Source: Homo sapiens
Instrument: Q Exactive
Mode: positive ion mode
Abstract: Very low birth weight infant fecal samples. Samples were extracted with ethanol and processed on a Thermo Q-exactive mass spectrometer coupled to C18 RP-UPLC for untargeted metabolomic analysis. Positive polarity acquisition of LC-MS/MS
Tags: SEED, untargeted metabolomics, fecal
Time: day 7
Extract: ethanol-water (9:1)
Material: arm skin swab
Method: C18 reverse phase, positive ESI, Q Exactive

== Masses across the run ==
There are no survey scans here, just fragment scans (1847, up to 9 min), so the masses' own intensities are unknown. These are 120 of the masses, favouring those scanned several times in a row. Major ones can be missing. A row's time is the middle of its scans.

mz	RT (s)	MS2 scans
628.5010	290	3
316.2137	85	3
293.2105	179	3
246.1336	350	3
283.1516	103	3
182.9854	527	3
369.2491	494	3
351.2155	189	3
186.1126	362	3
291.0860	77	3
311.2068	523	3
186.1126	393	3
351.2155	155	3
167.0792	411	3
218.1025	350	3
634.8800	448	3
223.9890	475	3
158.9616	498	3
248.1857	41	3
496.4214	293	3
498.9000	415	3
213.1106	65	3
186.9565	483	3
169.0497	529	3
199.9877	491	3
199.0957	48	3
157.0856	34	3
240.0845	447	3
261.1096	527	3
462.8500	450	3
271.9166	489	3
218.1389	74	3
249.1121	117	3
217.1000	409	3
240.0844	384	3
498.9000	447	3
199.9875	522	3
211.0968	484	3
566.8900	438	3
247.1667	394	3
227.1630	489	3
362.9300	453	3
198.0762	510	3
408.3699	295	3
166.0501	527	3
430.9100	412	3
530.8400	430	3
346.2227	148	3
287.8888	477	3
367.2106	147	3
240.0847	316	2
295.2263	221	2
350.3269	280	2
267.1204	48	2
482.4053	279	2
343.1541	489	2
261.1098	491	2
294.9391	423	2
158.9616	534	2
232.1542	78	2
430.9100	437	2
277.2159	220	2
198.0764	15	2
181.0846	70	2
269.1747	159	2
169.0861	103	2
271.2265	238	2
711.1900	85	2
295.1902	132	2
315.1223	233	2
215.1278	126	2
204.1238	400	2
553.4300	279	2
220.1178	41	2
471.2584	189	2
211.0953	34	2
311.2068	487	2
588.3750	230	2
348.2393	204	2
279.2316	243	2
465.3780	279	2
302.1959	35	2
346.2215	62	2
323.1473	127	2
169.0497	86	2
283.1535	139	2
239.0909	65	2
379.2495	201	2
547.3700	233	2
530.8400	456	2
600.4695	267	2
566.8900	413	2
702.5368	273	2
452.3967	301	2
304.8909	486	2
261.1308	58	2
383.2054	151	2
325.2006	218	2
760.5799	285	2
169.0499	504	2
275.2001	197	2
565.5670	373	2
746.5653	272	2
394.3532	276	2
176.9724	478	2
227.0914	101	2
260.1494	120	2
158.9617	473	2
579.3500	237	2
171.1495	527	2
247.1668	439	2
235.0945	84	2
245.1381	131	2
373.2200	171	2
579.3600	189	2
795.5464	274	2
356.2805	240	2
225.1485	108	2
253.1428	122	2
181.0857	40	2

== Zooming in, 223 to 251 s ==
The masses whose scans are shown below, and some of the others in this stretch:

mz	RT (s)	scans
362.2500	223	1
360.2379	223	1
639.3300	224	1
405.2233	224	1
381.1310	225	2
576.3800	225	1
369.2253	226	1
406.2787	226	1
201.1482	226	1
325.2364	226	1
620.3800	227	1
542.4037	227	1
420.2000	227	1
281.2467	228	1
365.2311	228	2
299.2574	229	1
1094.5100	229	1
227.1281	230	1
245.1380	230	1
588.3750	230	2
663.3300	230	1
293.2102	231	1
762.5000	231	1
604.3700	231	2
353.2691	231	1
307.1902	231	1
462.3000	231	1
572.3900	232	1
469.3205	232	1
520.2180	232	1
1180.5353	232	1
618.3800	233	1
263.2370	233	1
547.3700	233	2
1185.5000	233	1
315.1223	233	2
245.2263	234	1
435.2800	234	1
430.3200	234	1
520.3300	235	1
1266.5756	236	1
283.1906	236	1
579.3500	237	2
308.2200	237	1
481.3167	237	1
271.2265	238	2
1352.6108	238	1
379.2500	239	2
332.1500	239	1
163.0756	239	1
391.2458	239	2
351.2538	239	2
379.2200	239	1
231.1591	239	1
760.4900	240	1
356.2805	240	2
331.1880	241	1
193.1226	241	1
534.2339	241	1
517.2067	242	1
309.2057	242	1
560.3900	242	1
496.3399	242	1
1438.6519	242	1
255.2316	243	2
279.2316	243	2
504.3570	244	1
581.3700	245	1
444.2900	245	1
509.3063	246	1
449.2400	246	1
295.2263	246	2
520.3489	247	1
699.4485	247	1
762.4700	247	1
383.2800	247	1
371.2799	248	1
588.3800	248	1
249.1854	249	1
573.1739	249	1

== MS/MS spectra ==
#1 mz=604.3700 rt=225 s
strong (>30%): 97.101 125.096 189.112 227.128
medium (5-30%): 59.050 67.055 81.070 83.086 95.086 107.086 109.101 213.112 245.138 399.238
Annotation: Ion C30H54NO11+, likely [M+NH4]+ of C30H50O11; structure open. Estimated probability 0.97.
Fragment ions: m/z 399.238 C21H35O7+ | m/z 245.138 C12H21O5+ | m/z 227.128 C12H19O4+ | m/z 213.112 C11H17O4+ | m/z 189.112 C9H17O4+ | m/z 109.101 C8H13+ | m/z 107.086 C8H11+ | m/z 97.101 C7H13+ | m/z 95.086 C7H11+ | m/z 83.086 C6H11+ | m/z 81.070 C6H9+ | m/z 67.055 C5H7+ | m/z 59.050 C3H7O+

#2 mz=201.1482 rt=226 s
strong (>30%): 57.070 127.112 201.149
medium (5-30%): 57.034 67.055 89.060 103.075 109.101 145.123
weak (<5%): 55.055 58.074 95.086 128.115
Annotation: Composition C11H21O3+; not identified further. Estimated probability 1.00.
Fragment ions: m/z 201.149 C11H21O3+ precursor | m/z 145.123 C8H17O2+ (loss of C3H4O) | m/z 127.112 C8H15O+ (loss of C3H6O2) | m/z 109.101 C8H13+ (loss of C3H8O3) | m/z 103.075 C5H11O2+ (loss of C6H10O) | m/z 67.055 C5H7+ | m/z 57.070 C4H9+ | m/z 57.034 C3H5O+

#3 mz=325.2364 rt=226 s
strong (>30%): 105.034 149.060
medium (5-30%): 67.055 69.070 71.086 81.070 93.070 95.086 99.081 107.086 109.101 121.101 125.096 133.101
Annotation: Ion C19H33O4+, likely [M+H]+ of C19H32O4; structure open. Estimated probability 0.98.
Fragment ions: m/z 149.060 C9H9O2+ | m/z 133.101 C10H13+ | m/z 109.101 C8H13+ | m/z 107.086 C8H11+ | m/z 105.034 C7H5O+ | m/z 99.081 C6H11O+ | m/z 95.086 C7H11+ | m/z 93.070 C7H9+ | m/z 81.070 C6H9+ | m/z 71.086 C5H11+ | m/z 69.070 C5H9+ | m/z 67.055 C5H7+

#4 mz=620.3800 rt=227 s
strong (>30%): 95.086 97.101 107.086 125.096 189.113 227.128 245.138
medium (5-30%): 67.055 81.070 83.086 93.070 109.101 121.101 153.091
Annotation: Fragments with one fitting formula: 109.101 C8H13+, 107.086 C8H11+, 97.101 C7H13+, 95.086 C7H11+, 93.070 C7H9+, 83.086 C6H11+, 81.070 C6H9+, 67.055 C5H7+. Formula candidates: C34H54NO9+ 0.26.

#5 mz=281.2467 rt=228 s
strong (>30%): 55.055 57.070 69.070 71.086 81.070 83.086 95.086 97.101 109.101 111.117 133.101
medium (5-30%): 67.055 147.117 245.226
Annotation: Composition C18H33O2+; not identified further. Estimated probability 1.00.
Fragment ions: m/z 245.226 C18H29+ (loss of 2 H2O) | m/z 147.117 C11H15+ | m/z 133.101 C10H13+ | m/z 111.117 C8H15+ | m/z 109.101 C8H13+ | m/z 97.101 C7H13+ | m/z 95.086 C7H11+ | m/z 83.086 C6H11+ | m/z 81.070 C6H9+ | m/z 71.086 C5H11+ | m/z 69.070 C5H9+ | m/z 67.055 C5H7+ | m/z 57.070 C4H9+ | m/z 55.055 C4H7+

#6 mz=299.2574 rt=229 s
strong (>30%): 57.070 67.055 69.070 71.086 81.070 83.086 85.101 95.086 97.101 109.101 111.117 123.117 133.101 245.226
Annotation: Composition C18H35O3+; not identified further. Estimated probability 1.00. Class: Fatty Acyls.
Fragment ions: m/z 245.226 C18H29+ (loss of 3 H2O) | m/z 133.101 C10H13+ | m/z 123.117 C9H15+ | m/z 111.117 C8H15+ | m/z 109.101 C8H13+ | m/z 97.101 C7H13+ | m/z 95.086 C7H11+ | m/z 85.101 C6H13+ | m/z 83.086 C6H11+ | m/z 81.070 C6H9+ | m/z 71.086 C5H11+ | m/z 69.070 C5H9+ | m/z 67.055 C5H7+ | m/z 57.070 C4H9+

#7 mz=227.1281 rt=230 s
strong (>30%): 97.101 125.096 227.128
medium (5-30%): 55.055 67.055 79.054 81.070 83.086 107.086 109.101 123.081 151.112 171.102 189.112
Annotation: Composition C12H19O4+; not identified further. Possibly formed in the source. Estimated probability 1.00.
Fragment ions: m/z 227.128 C12H19O4+ precursor | m/z 189.112 C9H17O4+ (loss of C3H2) | m/z 171.102 C9H15O3+ (loss of C3H4O) | m/z 151.112 C10H15O+ (loss of C2H4O3) | m/z 109.101 C8H13+ | m/z 107.086 C8H11+ | m/z 97.101 C7H13+ | m/z 83.086 C6H11+ | m/z 81.070 C6H9+ | m/z 79.054 C6H7+ | m/z 67.055 C5H7+ | m/z 55.055 C4H7+

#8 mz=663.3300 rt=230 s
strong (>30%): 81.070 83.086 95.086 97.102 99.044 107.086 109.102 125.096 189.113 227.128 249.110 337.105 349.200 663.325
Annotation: Fragments with one fitting formula: 109.102 C8H13+, 107.086 C8H11+, 97.102 C7H13+, 95.086 C7H11+, 83.086 C6H11+, 81.070 C6H9+.

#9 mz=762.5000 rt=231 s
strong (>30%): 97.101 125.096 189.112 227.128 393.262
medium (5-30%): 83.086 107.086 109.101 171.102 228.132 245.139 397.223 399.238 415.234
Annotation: Best ion formula, uncertain: C39H72NO13+. A better scan would help confirm this. Estimated probability 0.72.
Fragment ions: m/z 415.234 C21H35O8+ | m/z 399.238 C21H35O7+ | m/z 397.223 C21H33O7+ | m/z 393.262 C23H37O5+ | m/z 245.139 C12H21O5+ | m/z 227.128 C12H19O4+ | m/z 189.112 C9H17O4+ | m/z 171.102 C9H15O3+ | m/z 109.101 C8H13+ | m/z 107.086 C8H11+ | m/z 97.101 C7H13+ | m/z 83.086 C6H11+

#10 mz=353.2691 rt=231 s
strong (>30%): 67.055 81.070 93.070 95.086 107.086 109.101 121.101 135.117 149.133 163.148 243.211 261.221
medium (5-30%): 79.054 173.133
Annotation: Tentatively the lipid MG 18:3 (C21H36O4, [M+H]+). Estimated probability 0.57.
Fragment ions: m/z 261.221 C18H29O+ (loss of C3H8O3) | m/z 243.211 C18H27+ | m/z 173.133 C13H17+ | m/z 163.148 C12H19+ | m/z 149.133 C11H17+ | m/z 135.117 C10H15+ | m/z 109.101 C8H13+ | m/z 107.086 C8H11+ | m/z 95.086 C7H11+ | m/z 93.070 C7H9+ | m/z 81.070 C6H9+ | m/z 79.054 C6H7+ | m/z 67.055 C5H7+

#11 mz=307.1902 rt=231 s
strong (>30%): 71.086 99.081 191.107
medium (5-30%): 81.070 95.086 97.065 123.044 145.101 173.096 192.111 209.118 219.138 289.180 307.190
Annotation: Composition C18H27O4+; not identified further. Estimated probability 1.00.
Fragment ions: m/z 307.190 C18H27O4+ precursor | m/z 289.180 C18H25O3+ (loss of H2O) | m/z 219.138 C14H19O2+ (loss of C4H8O2) | m/z 209.118 C12H17O3+ (loss of C6H10O) | m/z 191.107 C12H15O2+ | m/z 173.096 C12H13O+ | m/z 145.101 C11H13+ | m/z 123.044 C7H7O2+ | m/z 99.081 C6H11O+ | m/z 97.065 C6H9O+ | m/z 95.086 C7H11+ | m/z 81.070 C6H9+ | m/z 71.086 C5H11+

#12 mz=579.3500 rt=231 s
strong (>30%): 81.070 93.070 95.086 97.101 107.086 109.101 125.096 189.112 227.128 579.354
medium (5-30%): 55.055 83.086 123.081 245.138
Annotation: Fragments with one fitting formula: 109.101 C8H13+, 107.086 C8H11+, 97.101 C7H13+, 95.086 C7H11+, 93.070 C7H9+, 83.086 C6H11+, 81.070 C6H9+, 55.055 C4H7+. Formula candidates: C32H51O9+ 0.15.

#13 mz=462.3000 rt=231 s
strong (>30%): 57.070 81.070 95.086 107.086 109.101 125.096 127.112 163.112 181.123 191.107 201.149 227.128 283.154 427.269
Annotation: Fragments with one fitting formula: 109.101 C8H13+, 107.086 C8H11+, 95.086 C7H11+, 81.070 C6H9+, 57.070 C4H9+.

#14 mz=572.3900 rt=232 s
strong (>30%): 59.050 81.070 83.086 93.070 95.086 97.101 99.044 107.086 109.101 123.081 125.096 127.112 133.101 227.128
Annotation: Fragments with one fitting formula: 133.101 C10H13+, 109.101 C8H13+, 107.086 C8H11+, 97.101 C7H13+, 95.086 C7H11+, 93.070 C7H9+, 83.086 C6H11+, 81.070 C6H9+, 59.050 C3H7O+. Formula candidates: C29H54N3O8+ 0.11.

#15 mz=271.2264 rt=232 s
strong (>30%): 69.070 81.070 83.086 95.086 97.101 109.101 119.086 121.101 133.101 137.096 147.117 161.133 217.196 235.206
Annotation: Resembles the [M+H]+ spectrum of 16-hydroxypalmitic acid (O=C(O)CCCCCCCCCCCCCCCO, m/z 273.2424); the precursor differs by -H2. (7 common, 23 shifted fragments) Formula C16H30O3, [M+H]+. Treat the relationship as a lead only.
Fragment ions: m/z 235.206 C16H27O+ (loss of 2 H2O) | m/z 217.196 C16H25+ (loss of 3 H2O) | m/z 147.117 C11H15+ | m/z 137.096 C9H13O+ | m/z 133.101 C10H13+ | m/z 119.086 C9H11+ | m/z 109.101 C8H13+ | m/z 97.101 C7H13+ | m/z 95.086 C7H11+ | m/z 83.086 C6H11+ | m/z 81.070 C6H9+ | m/z 69.070 C5H9+

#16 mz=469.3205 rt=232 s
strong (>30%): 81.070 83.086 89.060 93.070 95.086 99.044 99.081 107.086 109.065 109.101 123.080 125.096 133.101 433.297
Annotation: Best ion formula, uncertain: C23H49O7S+. A better scan would help confirm this. Estimated probability 0.74.
Candidates for C23H48O7S [M+H]+, with the chance of each: OCCOCCOCCOCCOCCOCCOCCCCCCCCCCCS (0.30) | CCCCCCCCCCC(S)OCCOCCOCCOCCOCCOCCO (0.03) | none of these (0.67)
Fragment ions: m/z 433.297 C23H45O5S+ (loss of 2 H2O) | m/z 133.101 C10H13+ | m/z 109.101 C8H13+ | m/z 109.065 C7H9O+ | m/z 107.086 C8H11+ | m/z 99.081 C6H11O+ | m/z 99.044 C5H7O2+ | m/z 95.086 C7H11+ | m/z 93.070 C7H9+ | m/z 89.060 C4H9O2+ | m/z 83.086 C6H11+ | m/z 81.070 C6H9+

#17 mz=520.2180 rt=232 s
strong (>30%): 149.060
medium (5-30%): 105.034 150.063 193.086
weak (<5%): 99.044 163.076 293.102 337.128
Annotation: Ion C26H34NO10+, likely [M+NH4]+ of C26H30O10; structure open. Estimated probability 0.97.
Candidates for C26H30O10 [M+NH4]+, with the chance of each: O=C(CCC(=O)OCCOCCOC(=O)c1ccccc1)OCCOCCOC(=O)c1ccccc1 (in silico) (0.23) | none of these (0.77)
Fragment ions: m/z 193.086 C11H13O3+ | m/z 149.060 C9H9O2+ | m/z 105.034 C7H5O+ | m/z 99.044 C5H7O2+

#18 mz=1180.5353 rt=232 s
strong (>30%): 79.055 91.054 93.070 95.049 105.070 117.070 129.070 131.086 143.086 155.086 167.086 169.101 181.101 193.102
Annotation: Fragments with one fitting formula: 169.101 C13H13+, 155.086 C12H11+, 143.086 C11H11+, 131.086 C10H11+, 129.070 C10H9+, 117.070 C9H9+, 105.070 C8H9+, 93.070 C7H9+, 91.054 C7H7+, 79.055 C6H7+.

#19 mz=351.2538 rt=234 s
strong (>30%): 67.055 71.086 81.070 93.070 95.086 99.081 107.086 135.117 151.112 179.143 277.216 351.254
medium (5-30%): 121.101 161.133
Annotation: Composition C21H35O4+; not identified further. Estimated probability 1.00.
Fragment ions: m/z 351.254 C21H35O4+ precursor | m/z 277.216 C18H29O2+ (loss of C3H6O2) | m/z 179.143 C12H19O+ | m/z 161.133 C12H17+ | m/z 151.112 C10H15O+ | m/z 135.117 C10H15+ | m/z 107.086 C8H11+ | m/z 99.081 C6H11O+ | m/z 95.086 C7H11+ | m/z 93.070 C7H9+ | m/z 81.070 C6H9+ | m/z 71.086 C5H11+ | m/z 67.055 C5H7+

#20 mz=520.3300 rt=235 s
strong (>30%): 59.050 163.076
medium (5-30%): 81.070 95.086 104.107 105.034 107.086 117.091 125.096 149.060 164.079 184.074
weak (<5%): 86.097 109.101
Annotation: Best ion formula, uncertain: C22H50NO12+. A better scan would help confirm this. Estimated probability 0.54.
Fragment ions: m/z 163.076 C10H11O2+ | m/z 149.060 C9H9O2+ | m/z 117.091 C6H13O2+ | m/z 109.101 C8H13+ | m/z 107.086 C8H11+ | m/z 105.034 C7H5O+ | m/z 95.086 C7H11+ | m/z 81.070 C6H9+ | m/z 59.050 C3H7O+

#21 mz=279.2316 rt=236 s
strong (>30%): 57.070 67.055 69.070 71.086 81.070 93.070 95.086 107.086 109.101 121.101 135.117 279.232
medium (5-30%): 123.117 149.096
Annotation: Composition C18H31O2+; not identified further. Estimated probability 1.00.
Fragment ions: m/z 279.232 C18H31O2+ precursor | m/z 149.096 C10H13O+ | m/z 135.117 C10H15+ | m/z 123.117 C9H15+ | m/z 109.101 C8H13+ | m/z 107.086 C8H11+ | m/z 95.086 C7H11+ | m/z 93.070 C7H9+ | m/z 81.070 C6H9+ | m/z 71.086 C5H11+ | m/z 69.070 C5H9+ | m/z 67.055 C5H7+ | m/z 57.070 C4H9+

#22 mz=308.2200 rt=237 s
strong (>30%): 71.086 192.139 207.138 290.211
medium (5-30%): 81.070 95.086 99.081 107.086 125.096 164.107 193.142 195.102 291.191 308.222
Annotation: Composition C18H30NO3+; not identified further. Estimated probability 0.99.
Fragment ions: m/z 308.222 C18H30NO3+ precursor | m/z 290.211 C18H28NO2+ (loss of H2O) | m/z 207.138 C13H19O2+ | m/z 195.102 C11H15O3+ | m/z 192.139 C12H18NO+ | m/z 164.107 C10H14NO+ | m/z 107.086 C8H11+ | m/z 99.081 C6H11O+ | m/z 95.086 C7H11+ | m/z 81.070 C6H9+ | m/z 71.086 C5H11+

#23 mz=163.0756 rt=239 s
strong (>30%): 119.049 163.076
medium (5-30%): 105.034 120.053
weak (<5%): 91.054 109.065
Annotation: Composition C10H11O2+; not identified further. Estimated probability 1.00.
Fragment ions: m/z 163.076 C10H11O2+ precursor | m/z 119.049 C8H7O+ (loss of C2H4O) | m/z 105.034 C7H5O+ (loss of C3H6O)

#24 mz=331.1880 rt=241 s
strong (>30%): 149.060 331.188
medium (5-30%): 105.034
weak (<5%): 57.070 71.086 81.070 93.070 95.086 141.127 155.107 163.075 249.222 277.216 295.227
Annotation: Tentatively 2-(2-heptoxyethoxy)ethyl benzoate, CCCCCCCOCCOCCOC(=O)c1ccccc1 (C18H28O4, [M+Na]+). Estimated probability 0.55.
Candidates for C18H28O4 [M+Na]+, with the chance of each: 2-(2-heptoxyethoxy)ethyl benzoate, CCCCCCCOCCOCCOC(=O)c1ccccc1 (0.55) | none of these (0.45)
Fragment ions: m/z 331.188 C18H28NaO4+ precursor | m/z 149.060 C9H9O2+ | m/z 105.034 C7H5O+

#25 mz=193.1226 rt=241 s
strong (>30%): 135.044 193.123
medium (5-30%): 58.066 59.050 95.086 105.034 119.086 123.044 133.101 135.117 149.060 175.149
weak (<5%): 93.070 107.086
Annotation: Ion C12H17O2+, likely [M+H]+ of C12H16O2; structure open. Estimated probability 0.93.
Fragment ions: m/z 193.123 C12H17O2+ precursor | m/z 149.060 C9H9O2+ (loss of C3H8) | m/z 135.117 C10H15+ (loss of C2H2O2) | m/z 135.044 C8H7O2+ (loss of C4H10) | m/z 133.101 C10H13+ (loss of C2H4O2) | m/z 123.044 C7H7O2+ (loss of C5H10) | m/z 119.086 C9H11+ (loss of C3H6O2) | m/z 107.086 C8H11+ (loss of C4H6O2) | m/z 105.034 C7H5O+ (loss of C5H12O) | m/z 95.086 C7H11+ (loss of C5H6O2) | m/z 93.070 C7H9+ | m/z 59.050 C3H7O+

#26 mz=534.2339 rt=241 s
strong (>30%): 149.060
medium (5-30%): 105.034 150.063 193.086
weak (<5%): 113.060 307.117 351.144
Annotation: Ion C27H36NO10+, likely [M+NH4]+ of C27H32O10; structure open. Estimated probability 0.97.
Candidates for C27H32O10 [M+NH4]+, with the chance of each: O=C(CCCC(=O)OCCOCCOC(=O)c1ccccc1)OCCOCCOC(=O)c1ccccc1 (in silico) (0.20) | none of these (0.80)
Fragment ions: m/z 193.086 C11H13O3+ | m/z 149.060 C9H9O2+ | m/z 113.060 C6H9O2+ | m/z 105.034 C7H5O+

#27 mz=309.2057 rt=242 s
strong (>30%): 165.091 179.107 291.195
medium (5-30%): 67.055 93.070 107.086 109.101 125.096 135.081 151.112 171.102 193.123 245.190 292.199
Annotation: Appears at about the same time as scan 24, and together they fit one molecule, C18H28O4, as [M+Na]+ there and [M+H]+ here. The ion is then C18H29O4+.
Fragment ions: m/z 291.195 C18H27O3+ (loss of H2O) | m/z 245.190 C17H25O+ (loss of CH2O2 + H2O) | m/z 193.123 C12H17O2+ | m/z 179.107 C11H15O2+ | m/z 171.102 C9H15O3+ | m/z 165.091 C10H13O2+ | m/z 151.112 C10H15O+ | m/z 135.081 C9H11O+ | m/z 109.101 C8H13+ | m/z 107.086 C8H11+ | m/z 93.070 C7H9+ | m/z 67.055 C5H7+

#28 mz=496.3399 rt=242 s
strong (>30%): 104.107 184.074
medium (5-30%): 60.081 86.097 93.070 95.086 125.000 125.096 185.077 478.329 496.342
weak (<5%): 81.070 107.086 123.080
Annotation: Level 3: LPC 16:0 | C24H50NO7P | [M+H]+. Branching and the place of the chain on the backbone are not determined.
Fragment ions: m/z 496.342 C24H51NO7P+ precursor | m/z 478.329 C24H49NO6P+ (loss of H2O) | m/z 184.074 C5H15NO4P+ | m/z 125.000 C2H6O4P+ | m/z 107.086 C8H11+ | m/z 104.107 C5H14NO+ | m/z 95.086 C7H11+ | m/z 93.070 C7H9+ | m/z 86.097 C5H12N+ | m/z 81.070 C6H9+ | m/z 60.081 C3H10N+

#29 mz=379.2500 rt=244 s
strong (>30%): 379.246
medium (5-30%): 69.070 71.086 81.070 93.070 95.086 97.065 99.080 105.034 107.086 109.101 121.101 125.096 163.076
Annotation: Best ion formula, uncertain: C22H35O5+. Estimated probability 0.68.
Fragment ions: m/z 379.246 C22H35O5+ precursor | m/z 163.076 C10H11O2+ | m/z 109.101 C8H13+ | m/z 107.086 C8H11+ | m/z 105.034 C7H5O+ | m/z 99.080 C6H11O+ | m/z 97.065 C6H9O+ | m/z 95.086 C7H11+ | m/z 93.070 C7H9+ | m/z 81.070 C6H9+ | m/z 71.086 C5H11+ | m/z 69.070 C5H9+

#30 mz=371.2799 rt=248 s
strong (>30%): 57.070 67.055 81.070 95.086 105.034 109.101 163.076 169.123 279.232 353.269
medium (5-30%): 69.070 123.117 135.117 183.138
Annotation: Ion C21H39O5+, likely [M+H]+ of C21H38O5; structure open. Estimated probability 0.81.
Fragment ions: m/z 353.269 C21H37O4+ (loss of H2O) | m/z 279.232 C18H31O2+ (loss of C3H8O3) | m/z 183.138 C11H19O2+ | m/z 169.123 C10H17O2+ | m/z 163.076 C10H11O2+ | m/z 135.117 C10H15+ | m/z 123.117 C9H15+ | m/z 109.101 C8H13+ | m/z 105.034 C7H5O+ | m/z 95.086 C7H11+ | m/z 81.070 C6H9+ | m/z 69.070 C5H9+ | m/z 67.055 C5H7+ | m/z 57.070 C4H9+

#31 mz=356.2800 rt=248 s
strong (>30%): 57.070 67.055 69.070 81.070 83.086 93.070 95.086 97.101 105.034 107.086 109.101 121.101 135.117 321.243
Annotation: Ion C20H38NO4+, likely [M+NH4]+ of C20H34O4; structure open. Estimated probability 0.94.
Fragment ions: m/z 321.243 C20H33O3+ (loss of H2O + NH3) | m/z 135.117 C10H15+ | m/z 109.101 C8H13+ | m/z 107.086 C8H11+ | m/z 105.034 C7H5O+ | m/z 97.101 C7H13+ | m/z 95.086 C7H11+ | m/z 93.070 C7H9+ | m/z 83.086 C6H11+ | m/z 81.070 C6H9+ | m/z 69.070 C5H9+ | m/z 67.055 C5H7+ | m/z 57.070 C4H9+

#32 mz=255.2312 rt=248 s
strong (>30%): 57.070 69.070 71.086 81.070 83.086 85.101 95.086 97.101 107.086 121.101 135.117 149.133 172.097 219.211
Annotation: Composition C16H31O2+; not identified further. Estimated probability 1.00.
Fragment ions: m/z 219.211 C16H27+ (loss of 2 H2O) | m/z 135.117 C10H15+ | m/z 107.086 C8H11+ | m/z 97.101 C7H13+ | m/z 95.086 C7H11+ | m/z 85.101 C6H13+ | m/z 83.086 C6H11+ | m/z 81.070 C6H9+ | m/z 71.086 C5H11+ | m/z 69.070 C5H9+ | m/z 57.070 C4H9+

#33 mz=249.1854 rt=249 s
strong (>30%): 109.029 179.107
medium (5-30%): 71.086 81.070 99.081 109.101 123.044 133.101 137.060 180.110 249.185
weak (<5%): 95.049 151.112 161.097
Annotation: Composition C16H25O2+; not identified further. Estimated probability 0.99.
Fragment ions: m/z 249.185 C16H25O2+ precursor | m/z 179.107 C11H15O2+ (loss of C5H10) | m/z 161.097 C11H13O+ (loss of C5H12O) | m/z 151.112 C10H15O+ (loss of C6H10O) | m/z 137.060 C8H9O2+ | m/z 133.101 C10H13+ | m/z 123.044 C7H7O2+ | m/z 109.101 C8H13+ | m/z 109.029 C6H5O2+ | m/z 99.081 C6H11O+ | m/z 95.049 C6H7O+ | m/z 81.070 C6H9+ | m/z 71.086 C5H11+

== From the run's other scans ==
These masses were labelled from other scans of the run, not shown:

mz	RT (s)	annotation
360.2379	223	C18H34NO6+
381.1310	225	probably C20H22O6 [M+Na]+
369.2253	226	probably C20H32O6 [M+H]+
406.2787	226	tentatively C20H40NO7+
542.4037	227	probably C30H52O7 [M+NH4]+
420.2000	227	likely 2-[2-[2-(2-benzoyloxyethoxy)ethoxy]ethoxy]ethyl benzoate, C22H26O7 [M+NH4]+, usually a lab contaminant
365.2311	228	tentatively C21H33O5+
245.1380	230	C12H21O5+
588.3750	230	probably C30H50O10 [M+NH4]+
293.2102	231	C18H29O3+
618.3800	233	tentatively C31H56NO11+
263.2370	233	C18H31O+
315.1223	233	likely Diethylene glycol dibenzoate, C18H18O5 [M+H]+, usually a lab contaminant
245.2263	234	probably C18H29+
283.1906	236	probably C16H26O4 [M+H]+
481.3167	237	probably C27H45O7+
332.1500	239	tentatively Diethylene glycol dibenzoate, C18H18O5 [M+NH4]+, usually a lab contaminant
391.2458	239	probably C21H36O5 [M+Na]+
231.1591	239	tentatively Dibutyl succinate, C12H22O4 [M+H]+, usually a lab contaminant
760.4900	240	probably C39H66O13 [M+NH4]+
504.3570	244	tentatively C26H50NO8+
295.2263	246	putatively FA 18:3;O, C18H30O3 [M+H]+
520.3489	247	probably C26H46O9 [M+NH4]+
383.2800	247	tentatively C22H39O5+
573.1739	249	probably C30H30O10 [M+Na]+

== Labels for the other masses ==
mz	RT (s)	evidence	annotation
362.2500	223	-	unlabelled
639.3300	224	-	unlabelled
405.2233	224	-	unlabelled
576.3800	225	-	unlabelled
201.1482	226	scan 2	C11H21O3+
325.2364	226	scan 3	probably C19H32O4 [M+H]+
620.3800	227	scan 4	unlabelled
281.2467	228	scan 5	C18H33O2+
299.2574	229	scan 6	C18H35O3+
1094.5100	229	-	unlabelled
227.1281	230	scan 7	C12H19O4+
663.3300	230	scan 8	unlabelled
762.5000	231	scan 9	tentatively C39H72NO13+
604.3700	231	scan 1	probably C30H50O11 [M+NH4]+
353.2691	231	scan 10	tentatively MG 18:3, C21H36O4 [M+H]+
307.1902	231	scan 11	C18H27O4+
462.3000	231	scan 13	unlabelled
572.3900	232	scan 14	unlabelled
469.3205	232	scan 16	tentatively C23H49O7S+
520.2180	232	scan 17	probably C26H30O10 [M+NH4]+
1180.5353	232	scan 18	unlabelled
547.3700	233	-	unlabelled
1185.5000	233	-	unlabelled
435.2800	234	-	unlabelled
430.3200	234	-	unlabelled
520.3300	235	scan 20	tentatively C22H50NO12+
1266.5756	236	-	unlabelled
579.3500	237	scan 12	unlabelled
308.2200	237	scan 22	C18H30NO3+
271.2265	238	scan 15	probably C16H30O3 [M+H]+
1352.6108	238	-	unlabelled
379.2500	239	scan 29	tentatively C22H35O5+
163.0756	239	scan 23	C10H11O2+
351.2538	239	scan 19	C21H35O4+
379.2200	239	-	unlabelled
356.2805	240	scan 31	probably C20H34O4 [M+NH4]+
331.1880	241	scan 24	tentatively 2-(2-heptoxyethoxy)ethyl benzoate, C18H28O4 [M+Na]+, usually a lab contaminant
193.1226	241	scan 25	probably C12H16O2 [M+H]+
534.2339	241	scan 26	probably C27H32O10 [M+NH4]+
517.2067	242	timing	probably [M+H]+ of the molecule that gives 534.2339 (C27H32O10)
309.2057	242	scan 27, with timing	probably [M+H]+ of the molecule that gives 331.1880 (tentatively 2-(2-heptoxyethoxy)ethyl benzoate), usually a lab contaminant
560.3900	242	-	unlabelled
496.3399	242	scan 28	LPC 16:0, C24H50NO7P [M+H]+
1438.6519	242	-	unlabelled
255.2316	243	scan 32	C16H31O2+
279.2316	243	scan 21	C18H31O2+
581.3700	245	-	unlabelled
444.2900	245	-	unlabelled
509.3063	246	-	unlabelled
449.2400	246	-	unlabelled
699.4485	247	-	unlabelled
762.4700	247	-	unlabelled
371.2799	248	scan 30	probably C21H38O5 [M+H]+
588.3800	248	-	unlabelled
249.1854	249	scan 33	C16H25O2+

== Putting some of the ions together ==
- At 241 s, 2 masses probably come from one molecule, tentatively 2-(2-heptoxyethoxy)ethyl benzoate (C18H28O4), usually a lab contaminant: 331.1880 [M+Na]+ and 309.2057 [M+H]+.
- At 241 s, 2 masses probably come from one molecule, C27H32O10: 534.2339 [M+NH4]+ and 517.2067 [M+H]+.